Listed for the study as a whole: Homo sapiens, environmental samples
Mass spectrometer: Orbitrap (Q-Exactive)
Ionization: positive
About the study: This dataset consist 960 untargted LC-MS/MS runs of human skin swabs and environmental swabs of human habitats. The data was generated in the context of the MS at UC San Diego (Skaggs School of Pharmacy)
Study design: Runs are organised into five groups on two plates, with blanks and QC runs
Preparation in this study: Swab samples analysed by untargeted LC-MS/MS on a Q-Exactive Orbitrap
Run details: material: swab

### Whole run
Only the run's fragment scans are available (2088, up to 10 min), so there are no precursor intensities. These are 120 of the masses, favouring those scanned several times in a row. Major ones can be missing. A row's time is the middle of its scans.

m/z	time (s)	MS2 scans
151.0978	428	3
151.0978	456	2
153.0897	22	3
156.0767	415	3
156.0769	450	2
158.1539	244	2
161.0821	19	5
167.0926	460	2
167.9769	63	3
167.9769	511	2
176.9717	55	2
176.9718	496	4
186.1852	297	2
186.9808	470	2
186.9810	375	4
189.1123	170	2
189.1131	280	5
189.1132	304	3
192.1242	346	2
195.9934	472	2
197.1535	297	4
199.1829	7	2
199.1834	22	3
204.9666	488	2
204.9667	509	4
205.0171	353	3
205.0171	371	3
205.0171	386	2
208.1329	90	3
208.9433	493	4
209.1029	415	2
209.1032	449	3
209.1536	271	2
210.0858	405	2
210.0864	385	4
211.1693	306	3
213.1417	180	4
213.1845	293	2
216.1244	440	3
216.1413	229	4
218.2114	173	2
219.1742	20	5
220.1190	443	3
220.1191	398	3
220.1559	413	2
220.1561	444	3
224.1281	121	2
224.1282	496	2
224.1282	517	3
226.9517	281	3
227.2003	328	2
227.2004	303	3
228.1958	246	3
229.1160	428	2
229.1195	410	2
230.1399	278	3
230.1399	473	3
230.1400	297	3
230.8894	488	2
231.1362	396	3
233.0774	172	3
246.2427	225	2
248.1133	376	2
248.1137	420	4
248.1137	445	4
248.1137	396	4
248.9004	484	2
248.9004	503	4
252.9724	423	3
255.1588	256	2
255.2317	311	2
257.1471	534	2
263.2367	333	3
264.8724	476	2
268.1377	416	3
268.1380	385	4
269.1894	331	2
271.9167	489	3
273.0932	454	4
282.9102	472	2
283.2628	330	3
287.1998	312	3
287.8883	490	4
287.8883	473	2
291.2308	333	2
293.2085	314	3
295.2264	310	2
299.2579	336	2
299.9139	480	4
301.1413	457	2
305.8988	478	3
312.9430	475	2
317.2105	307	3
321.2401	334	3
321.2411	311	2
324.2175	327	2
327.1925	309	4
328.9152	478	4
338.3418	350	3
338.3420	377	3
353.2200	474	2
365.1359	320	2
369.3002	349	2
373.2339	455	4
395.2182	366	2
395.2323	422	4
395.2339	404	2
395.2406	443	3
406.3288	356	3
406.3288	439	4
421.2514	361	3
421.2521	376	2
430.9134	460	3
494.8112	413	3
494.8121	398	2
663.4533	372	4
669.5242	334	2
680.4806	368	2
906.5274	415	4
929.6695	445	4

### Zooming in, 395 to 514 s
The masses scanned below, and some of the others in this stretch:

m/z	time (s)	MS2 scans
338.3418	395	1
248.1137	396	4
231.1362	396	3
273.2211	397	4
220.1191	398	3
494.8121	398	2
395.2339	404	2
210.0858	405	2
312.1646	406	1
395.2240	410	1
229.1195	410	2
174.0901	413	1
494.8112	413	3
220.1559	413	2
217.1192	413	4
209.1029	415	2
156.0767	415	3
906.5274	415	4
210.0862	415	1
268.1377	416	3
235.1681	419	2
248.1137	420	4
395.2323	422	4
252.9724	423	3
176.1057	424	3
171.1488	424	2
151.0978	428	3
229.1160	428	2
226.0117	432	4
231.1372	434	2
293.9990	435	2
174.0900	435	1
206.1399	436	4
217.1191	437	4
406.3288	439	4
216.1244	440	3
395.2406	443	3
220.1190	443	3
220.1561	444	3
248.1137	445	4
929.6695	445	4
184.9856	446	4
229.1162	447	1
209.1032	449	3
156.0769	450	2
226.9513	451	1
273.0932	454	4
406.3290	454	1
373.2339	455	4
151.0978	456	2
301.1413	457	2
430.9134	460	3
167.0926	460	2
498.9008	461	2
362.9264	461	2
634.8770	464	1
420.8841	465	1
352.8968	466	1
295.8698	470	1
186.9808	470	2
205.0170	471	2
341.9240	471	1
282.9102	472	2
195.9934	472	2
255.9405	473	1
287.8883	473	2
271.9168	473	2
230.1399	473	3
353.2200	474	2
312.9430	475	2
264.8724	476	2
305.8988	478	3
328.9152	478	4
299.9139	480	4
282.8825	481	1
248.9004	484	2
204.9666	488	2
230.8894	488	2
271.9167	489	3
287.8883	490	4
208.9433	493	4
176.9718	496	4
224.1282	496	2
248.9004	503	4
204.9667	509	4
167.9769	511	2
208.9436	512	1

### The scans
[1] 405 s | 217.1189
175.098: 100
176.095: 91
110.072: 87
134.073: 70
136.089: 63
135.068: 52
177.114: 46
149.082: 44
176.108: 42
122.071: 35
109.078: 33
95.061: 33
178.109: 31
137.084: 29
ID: Low-mass fragments fit 122.071 C6H8N3+, 95.061 C5H7N2+.

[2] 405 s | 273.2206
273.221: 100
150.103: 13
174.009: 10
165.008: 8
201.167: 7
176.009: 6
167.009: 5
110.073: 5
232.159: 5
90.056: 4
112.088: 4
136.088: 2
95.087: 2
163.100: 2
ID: Tentative composition C19H29O+. This scan alone may not settle the call.

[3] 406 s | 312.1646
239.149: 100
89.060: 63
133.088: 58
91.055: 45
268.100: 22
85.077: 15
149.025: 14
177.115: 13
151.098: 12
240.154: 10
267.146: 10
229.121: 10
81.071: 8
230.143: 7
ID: Low-mass fragments fit 91.055 C7H7+, 89.060 C4H9O2+. Often a marker: 91.055 (benzyl or tropylium), 89.060 (polyethylene glycol unit); isomers are possible.

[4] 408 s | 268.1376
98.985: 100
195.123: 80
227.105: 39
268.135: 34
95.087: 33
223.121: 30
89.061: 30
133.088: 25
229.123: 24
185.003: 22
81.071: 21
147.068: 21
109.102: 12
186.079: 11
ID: Tentative composition C10H22NO7+. This spectrum alone may not be enough to confirm it.

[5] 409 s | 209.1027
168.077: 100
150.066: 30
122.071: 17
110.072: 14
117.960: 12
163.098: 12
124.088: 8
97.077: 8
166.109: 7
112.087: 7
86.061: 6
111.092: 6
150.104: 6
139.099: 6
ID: Tentative composition C9H13N4O2+. This scan alone may not settle the call.
Fragment ions:
  86.061 = C4H8NO+
  110.072 = C5H8N3+ (C4H5NO2 lost)
  111.092 = C6H11N2+ (C3H2N2O2 lost)
  112.087 = C5H10N3+ (C4H3NO2 lost)
  122.071 = C6H8N3+ (C3H5NO2 lost)
  150.066 = C7H8N3O+ (C2H5NO lost)
  163.098 = C8H11N4+ (CH2O2 lost)
  168.077 = C7H10N3O2+ (C2H3N lost)

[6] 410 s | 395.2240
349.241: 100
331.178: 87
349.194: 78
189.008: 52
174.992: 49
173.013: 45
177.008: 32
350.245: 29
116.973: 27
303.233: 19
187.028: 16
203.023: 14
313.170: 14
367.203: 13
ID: Likely calcium adduct ion: CaC16H39N2O4S+.

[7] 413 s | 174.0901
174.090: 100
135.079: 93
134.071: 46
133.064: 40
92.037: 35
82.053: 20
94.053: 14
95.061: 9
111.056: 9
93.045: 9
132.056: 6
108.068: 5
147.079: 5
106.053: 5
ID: Low-mass fragments fit 134.071 C7H8N3+, 132.056 C7H6N3+.

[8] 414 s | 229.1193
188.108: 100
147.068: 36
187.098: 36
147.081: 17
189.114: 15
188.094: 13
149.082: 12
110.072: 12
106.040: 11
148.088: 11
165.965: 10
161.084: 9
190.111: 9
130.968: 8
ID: Tentative composition C11H13N6+. This spectrum alone may not be enough to confirm it. Some main peaks are unassigned, so the spectrum may be mixed.

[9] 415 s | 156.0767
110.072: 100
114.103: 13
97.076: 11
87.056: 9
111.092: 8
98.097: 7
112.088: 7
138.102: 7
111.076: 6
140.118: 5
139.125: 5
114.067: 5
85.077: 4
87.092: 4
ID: [M+H]+ of C6H9N3O2; best candidate, uncertain: histidine, NC(Cc1c[nH]cn1)C(=O)O.
Fragment ions:
  85.077 = C4H9N2+ (C2HNO2 lost)
  87.056 = C3H7N2O+ (C3H3NO lost)
  97.076 = C5H9N2+ (CHNO2 lost)
  110.072 = C5H8N3+ (CH2O2 lost)
  114.067 = C4H8N3O+ (C2H2O lost)
Ranked candidates for C6H9N3O2 [M+H]+:
  0.54 histidine, NC(Cc1c[nH]cn1)C(=O)O
  0.46 none of these

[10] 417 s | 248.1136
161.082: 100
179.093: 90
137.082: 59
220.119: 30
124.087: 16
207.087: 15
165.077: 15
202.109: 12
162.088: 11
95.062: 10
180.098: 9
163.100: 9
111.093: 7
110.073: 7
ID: Neutral losses: CO to 220.119, CH2O2 to 202.109. Ranked ion formulas (unconfirmed): C11H14N5O2+ 0.57. Top candidate: [M+H]+ of C11H13N5O2. Under C11H14N5O2+: assigned product ions: 220.119 C10H14N5O+, 207.087 C9H11N4O2+, 202.109 C10H12N5+, 179.093 C8H11N4O+, 165.077 C7H9N4O+, 161.082 C8H9N4+, 137.082 C6H9N4+, 124.087 C6H10N3+.

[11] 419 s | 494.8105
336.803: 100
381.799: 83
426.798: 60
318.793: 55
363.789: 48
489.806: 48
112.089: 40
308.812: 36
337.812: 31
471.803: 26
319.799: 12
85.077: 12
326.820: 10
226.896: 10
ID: Likely inorganic or metal-containing ion.

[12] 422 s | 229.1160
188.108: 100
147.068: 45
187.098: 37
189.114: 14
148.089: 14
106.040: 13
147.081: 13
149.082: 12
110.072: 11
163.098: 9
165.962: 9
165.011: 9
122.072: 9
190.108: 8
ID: Low-mass fragments fit 163.098 C8H11N4+, 149.082 C7H9N4+, 106.040 C5H4N3+.

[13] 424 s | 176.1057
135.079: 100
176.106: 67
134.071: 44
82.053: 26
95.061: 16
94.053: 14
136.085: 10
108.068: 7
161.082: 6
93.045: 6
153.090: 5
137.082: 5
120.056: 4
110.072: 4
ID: Low-mass fragments fit 134.071 C7H8N3+.

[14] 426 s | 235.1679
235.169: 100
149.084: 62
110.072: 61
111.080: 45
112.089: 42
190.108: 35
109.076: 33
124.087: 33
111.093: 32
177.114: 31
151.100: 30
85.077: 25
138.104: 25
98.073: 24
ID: Low-mass fragments fit 124.087 C6H10N3+, 110.072 C5H8N3+. Often a marker: 110.072 (histidine immonium); isomers are possible.

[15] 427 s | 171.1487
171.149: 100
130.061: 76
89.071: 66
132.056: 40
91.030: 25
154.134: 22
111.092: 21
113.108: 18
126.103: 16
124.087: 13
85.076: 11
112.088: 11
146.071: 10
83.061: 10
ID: Tentative composition C9H19N2O+. This scan alone may not settle the call.

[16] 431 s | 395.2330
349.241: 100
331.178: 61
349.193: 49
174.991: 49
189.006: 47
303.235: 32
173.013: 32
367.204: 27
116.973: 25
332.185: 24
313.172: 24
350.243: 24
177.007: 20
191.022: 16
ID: Neutral losses: C2H6O to 349.193.

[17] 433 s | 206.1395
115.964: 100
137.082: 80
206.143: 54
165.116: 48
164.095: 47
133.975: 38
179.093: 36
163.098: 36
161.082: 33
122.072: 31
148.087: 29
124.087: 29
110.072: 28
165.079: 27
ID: Neutral losses: C2H7N to 161.082. Low-mass fragments fit 148.087 C8H10N3+, 124.087 C6H10N3+, 122.072 C6H8N3+, 110.072 C5H8N3+. Often a marker: 110.072 (histidine immonium); isomers are possible.

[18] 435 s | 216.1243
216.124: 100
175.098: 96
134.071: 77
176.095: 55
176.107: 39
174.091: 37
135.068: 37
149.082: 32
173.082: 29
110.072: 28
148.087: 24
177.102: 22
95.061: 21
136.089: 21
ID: Composition C11H14N5+; not identified further. This scan alone may not settle the call.
Fragment ions:
  95.061 = C5H7N2+
  110.072 = C5H8N3+
  134.071 = C7H8N3+ (C4H6N2 lost)
  148.087 = C8H10N3+ (C3H4N2 lost)
  149.082 = C7H9N4+ (C4H5N lost)
  173.082 = C9H9N4+ (C2H5N lost)
  174.091 = C9H10N4+•
  175.098 = C9H11N4+ (C2H3N lost)
  216.124 = C11H14N5+ precursor

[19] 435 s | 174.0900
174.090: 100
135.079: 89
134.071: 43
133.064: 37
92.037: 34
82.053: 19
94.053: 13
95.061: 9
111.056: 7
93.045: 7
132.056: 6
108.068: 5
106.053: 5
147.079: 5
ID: Low-mass fragments fit 134.071 C7H8N3+, 132.056 C7H6N3+.

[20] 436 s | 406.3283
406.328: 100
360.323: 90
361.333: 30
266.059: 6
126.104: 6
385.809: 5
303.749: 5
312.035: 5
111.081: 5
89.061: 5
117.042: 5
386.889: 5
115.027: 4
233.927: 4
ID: C23H45NNaO3+; most likely C23H45NO3 as [M+Na]+. No structure assigned. This scan alone may not settle the call.
Fragment ions:
  111.081 = C7H11O+
  360.323 = C22H43NNaO+ (CH2O2 lost)
  406.328 = C23H45NNaO3+ precursor
Ranked candidates for C23H45NO3 [M+Na]+:
  0.11 Serinolamide A, CCCCCCCCCCCCCC=CCCC(=O)N(C)C(CO)COC
  0.03 11-(dodecanoylamino)undecanoic acid, CCCCCCCCCCCC(=O)NCCCCCCCCCCC(=O)O
  0.86 none of these

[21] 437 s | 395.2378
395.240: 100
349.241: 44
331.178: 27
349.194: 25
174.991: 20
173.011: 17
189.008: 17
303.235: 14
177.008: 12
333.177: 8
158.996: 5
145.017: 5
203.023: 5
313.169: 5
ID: Tentative composition C20H36NaO6+. This scan alone may not settle the call. Some main peaks are unassigned, so the spectrum may be mixed.

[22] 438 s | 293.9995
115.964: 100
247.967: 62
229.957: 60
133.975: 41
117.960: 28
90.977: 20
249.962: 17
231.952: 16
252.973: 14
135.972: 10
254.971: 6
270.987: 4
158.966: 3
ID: Likely inorganic or metal-containing ion.

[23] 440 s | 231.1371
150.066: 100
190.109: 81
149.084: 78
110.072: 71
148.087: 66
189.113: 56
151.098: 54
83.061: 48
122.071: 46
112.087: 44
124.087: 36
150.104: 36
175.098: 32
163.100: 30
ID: Low-mass fragments fit 124.087 C6H10N3+, 122.071 C6H8N3+, 112.087 C5H10N3+, 83.061 C4H7N2+.

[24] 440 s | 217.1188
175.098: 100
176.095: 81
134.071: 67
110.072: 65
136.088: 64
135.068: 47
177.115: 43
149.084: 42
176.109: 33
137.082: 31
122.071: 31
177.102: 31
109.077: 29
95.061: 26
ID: Low-mass fragments fit 134.071 C7H8N3+, 122.071 C6H8N3+, 95.061 C5H7N2+.

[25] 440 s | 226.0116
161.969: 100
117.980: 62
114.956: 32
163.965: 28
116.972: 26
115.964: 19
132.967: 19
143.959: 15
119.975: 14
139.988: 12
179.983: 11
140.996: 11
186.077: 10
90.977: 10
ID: Likely inorganic or metal-containing ion.

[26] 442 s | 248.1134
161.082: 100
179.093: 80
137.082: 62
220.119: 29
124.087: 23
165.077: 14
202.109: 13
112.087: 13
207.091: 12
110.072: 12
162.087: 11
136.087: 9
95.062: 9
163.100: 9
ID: Neutral losses: CO to 220.119, CH2O2 to 202.109. Low-mass fragments fit 136.087 C7H10N3+, 124.087 C6H10N3+, 110.072 C5H8N3+. Ranked ion formulas (unconfirmed): C11H14N5O2+ 0.34.

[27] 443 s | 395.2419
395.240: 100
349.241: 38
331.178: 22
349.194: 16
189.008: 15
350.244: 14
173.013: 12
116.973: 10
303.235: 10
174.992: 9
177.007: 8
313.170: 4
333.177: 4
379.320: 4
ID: Tentative composition C20H36NaO6+. This scan alone may not settle the call.

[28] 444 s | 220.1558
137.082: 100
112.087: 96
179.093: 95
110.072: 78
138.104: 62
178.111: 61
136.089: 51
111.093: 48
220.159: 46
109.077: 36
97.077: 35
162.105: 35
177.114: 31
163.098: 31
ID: Composition C11H18N5+; not identified further. Another ion of the same compound would help confirm this.

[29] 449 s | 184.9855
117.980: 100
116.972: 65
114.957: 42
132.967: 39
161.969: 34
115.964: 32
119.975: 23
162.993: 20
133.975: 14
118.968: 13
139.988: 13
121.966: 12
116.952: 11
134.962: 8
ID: Likely inorganic or metal-containing ion.

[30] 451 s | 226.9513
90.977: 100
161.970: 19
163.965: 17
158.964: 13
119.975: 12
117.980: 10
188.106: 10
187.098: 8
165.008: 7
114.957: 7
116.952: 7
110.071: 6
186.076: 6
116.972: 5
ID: Likely salt cluster ion.

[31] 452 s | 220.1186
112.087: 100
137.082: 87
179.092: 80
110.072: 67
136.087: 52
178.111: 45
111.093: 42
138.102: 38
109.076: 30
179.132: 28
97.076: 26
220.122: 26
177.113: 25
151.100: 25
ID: Tentative composition C10H14N5O+.
Fragment ions:
  97.076 = C5H9N2+
  109.076 = C6H9N2+
  110.072 = C5H8N3+
  112.087 = C5H10N3+
  136.087 = C7H10N3+ (C3H4N2O lost)
  137.082 = C6H9N4+ (C4H5NO lost)
  138.102 = C7H12N3+ (C3H2N2O lost)
  179.092 = C8H11N4O+ (C2H3N lost)
  220.122 = C10H14N5O+ precursor

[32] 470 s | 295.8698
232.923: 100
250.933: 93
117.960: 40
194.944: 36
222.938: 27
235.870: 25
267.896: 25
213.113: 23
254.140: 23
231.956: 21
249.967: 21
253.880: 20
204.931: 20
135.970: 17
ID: Likely inorganic or metal-containing ion.

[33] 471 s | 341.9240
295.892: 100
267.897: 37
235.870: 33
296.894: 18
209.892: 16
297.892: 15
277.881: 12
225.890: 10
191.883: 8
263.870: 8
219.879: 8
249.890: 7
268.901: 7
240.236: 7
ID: Likely inorganic or metal-containing ion.

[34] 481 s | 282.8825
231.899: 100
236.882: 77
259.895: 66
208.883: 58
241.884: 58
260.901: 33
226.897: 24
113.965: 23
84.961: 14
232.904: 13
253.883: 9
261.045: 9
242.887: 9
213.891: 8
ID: Likely inorganic or metal-containing ion.

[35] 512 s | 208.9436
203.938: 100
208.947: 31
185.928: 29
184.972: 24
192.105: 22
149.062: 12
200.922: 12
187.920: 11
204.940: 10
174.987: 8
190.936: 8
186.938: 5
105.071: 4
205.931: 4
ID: Likely inorganic or metal-containing ion.

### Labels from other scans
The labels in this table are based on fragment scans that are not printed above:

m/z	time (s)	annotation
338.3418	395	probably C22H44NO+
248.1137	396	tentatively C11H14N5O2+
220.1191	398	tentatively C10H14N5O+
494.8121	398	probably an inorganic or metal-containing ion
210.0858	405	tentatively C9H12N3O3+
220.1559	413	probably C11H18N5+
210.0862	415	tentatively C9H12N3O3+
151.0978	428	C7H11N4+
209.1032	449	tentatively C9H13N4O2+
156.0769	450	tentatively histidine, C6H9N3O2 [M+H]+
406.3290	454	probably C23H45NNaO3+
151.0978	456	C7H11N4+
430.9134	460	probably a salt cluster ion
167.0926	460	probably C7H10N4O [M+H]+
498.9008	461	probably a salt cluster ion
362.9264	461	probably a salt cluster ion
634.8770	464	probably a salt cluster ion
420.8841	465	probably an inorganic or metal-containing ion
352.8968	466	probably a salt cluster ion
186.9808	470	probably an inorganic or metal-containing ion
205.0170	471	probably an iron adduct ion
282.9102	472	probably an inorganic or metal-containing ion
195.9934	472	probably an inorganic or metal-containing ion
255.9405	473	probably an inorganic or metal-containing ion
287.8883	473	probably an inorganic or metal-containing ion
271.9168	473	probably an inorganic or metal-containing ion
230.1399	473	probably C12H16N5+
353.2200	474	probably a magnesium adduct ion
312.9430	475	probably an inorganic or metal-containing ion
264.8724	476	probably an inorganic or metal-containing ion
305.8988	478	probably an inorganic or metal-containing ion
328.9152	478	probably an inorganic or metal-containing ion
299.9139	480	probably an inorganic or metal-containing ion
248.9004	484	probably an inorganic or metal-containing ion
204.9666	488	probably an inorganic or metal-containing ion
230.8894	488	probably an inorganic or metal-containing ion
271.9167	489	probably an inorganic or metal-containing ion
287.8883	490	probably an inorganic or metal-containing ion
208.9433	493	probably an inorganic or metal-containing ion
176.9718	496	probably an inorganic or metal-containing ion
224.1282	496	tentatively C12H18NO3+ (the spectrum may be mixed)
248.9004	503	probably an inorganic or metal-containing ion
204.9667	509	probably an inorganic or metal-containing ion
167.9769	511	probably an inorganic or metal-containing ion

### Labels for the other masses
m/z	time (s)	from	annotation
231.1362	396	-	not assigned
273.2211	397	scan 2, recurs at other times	tentatively C19H29O+ (perhaps background, or a peak's tail)
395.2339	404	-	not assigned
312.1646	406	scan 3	not assigned
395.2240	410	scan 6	probably a calcium adduct ion
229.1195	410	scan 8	tentatively C11H13N6+ (the spectrum may be mixed)
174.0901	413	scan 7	not assigned
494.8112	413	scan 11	probably an inorganic or metal-containing ion
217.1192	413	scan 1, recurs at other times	not assigned (perhaps background, or a peak's tail)
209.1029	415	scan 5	tentatively C9H13N4O2+
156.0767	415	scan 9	tentatively histidine, C6H9N3O2 [M+H]+
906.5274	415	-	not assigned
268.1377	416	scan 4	tentatively C10H22NO7+
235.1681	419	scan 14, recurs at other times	not assigned (perhaps background, or a peak's tail)
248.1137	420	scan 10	not assigned
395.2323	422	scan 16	not assigned
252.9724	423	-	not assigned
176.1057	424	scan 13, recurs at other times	not assigned (perhaps background, or a peak's tail)
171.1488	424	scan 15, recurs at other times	tentatively C9H19N2O+ (perhaps background, or a peak's tail)
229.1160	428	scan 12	not assigned
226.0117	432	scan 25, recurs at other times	probably an inorganic or metal-containing ion (perhaps background, or a peak's tail)
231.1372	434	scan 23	not assigned
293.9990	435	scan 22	probably an inorganic or metal-containing ion
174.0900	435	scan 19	not assigned
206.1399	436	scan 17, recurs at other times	not assigned (perhaps background, or a peak's tail)
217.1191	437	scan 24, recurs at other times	not assigned (perhaps background, or a peak's tail)
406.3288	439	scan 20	probably C23H45NO3 [M+Na]+
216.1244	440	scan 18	probably C11H14N5+
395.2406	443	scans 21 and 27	tentatively C20H36NaO6+ (the spectrum may be mixed)
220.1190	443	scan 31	tentatively C10H14N5O+
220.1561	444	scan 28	probably C11H18N5+
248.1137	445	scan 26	not assigned
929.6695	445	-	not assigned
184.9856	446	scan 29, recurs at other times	probably an inorganic or metal-containing ion (perhaps background, or a peak's tail)
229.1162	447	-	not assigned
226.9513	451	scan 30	probably a salt cluster ion
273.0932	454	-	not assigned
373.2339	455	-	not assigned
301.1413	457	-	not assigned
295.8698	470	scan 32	probably an inorganic or metal-containing ion
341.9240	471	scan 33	probably an inorganic or metal-containing ion
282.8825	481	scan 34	probably an inorganic or metal-containing ion
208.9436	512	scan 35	probably an inorganic or metal-containing ion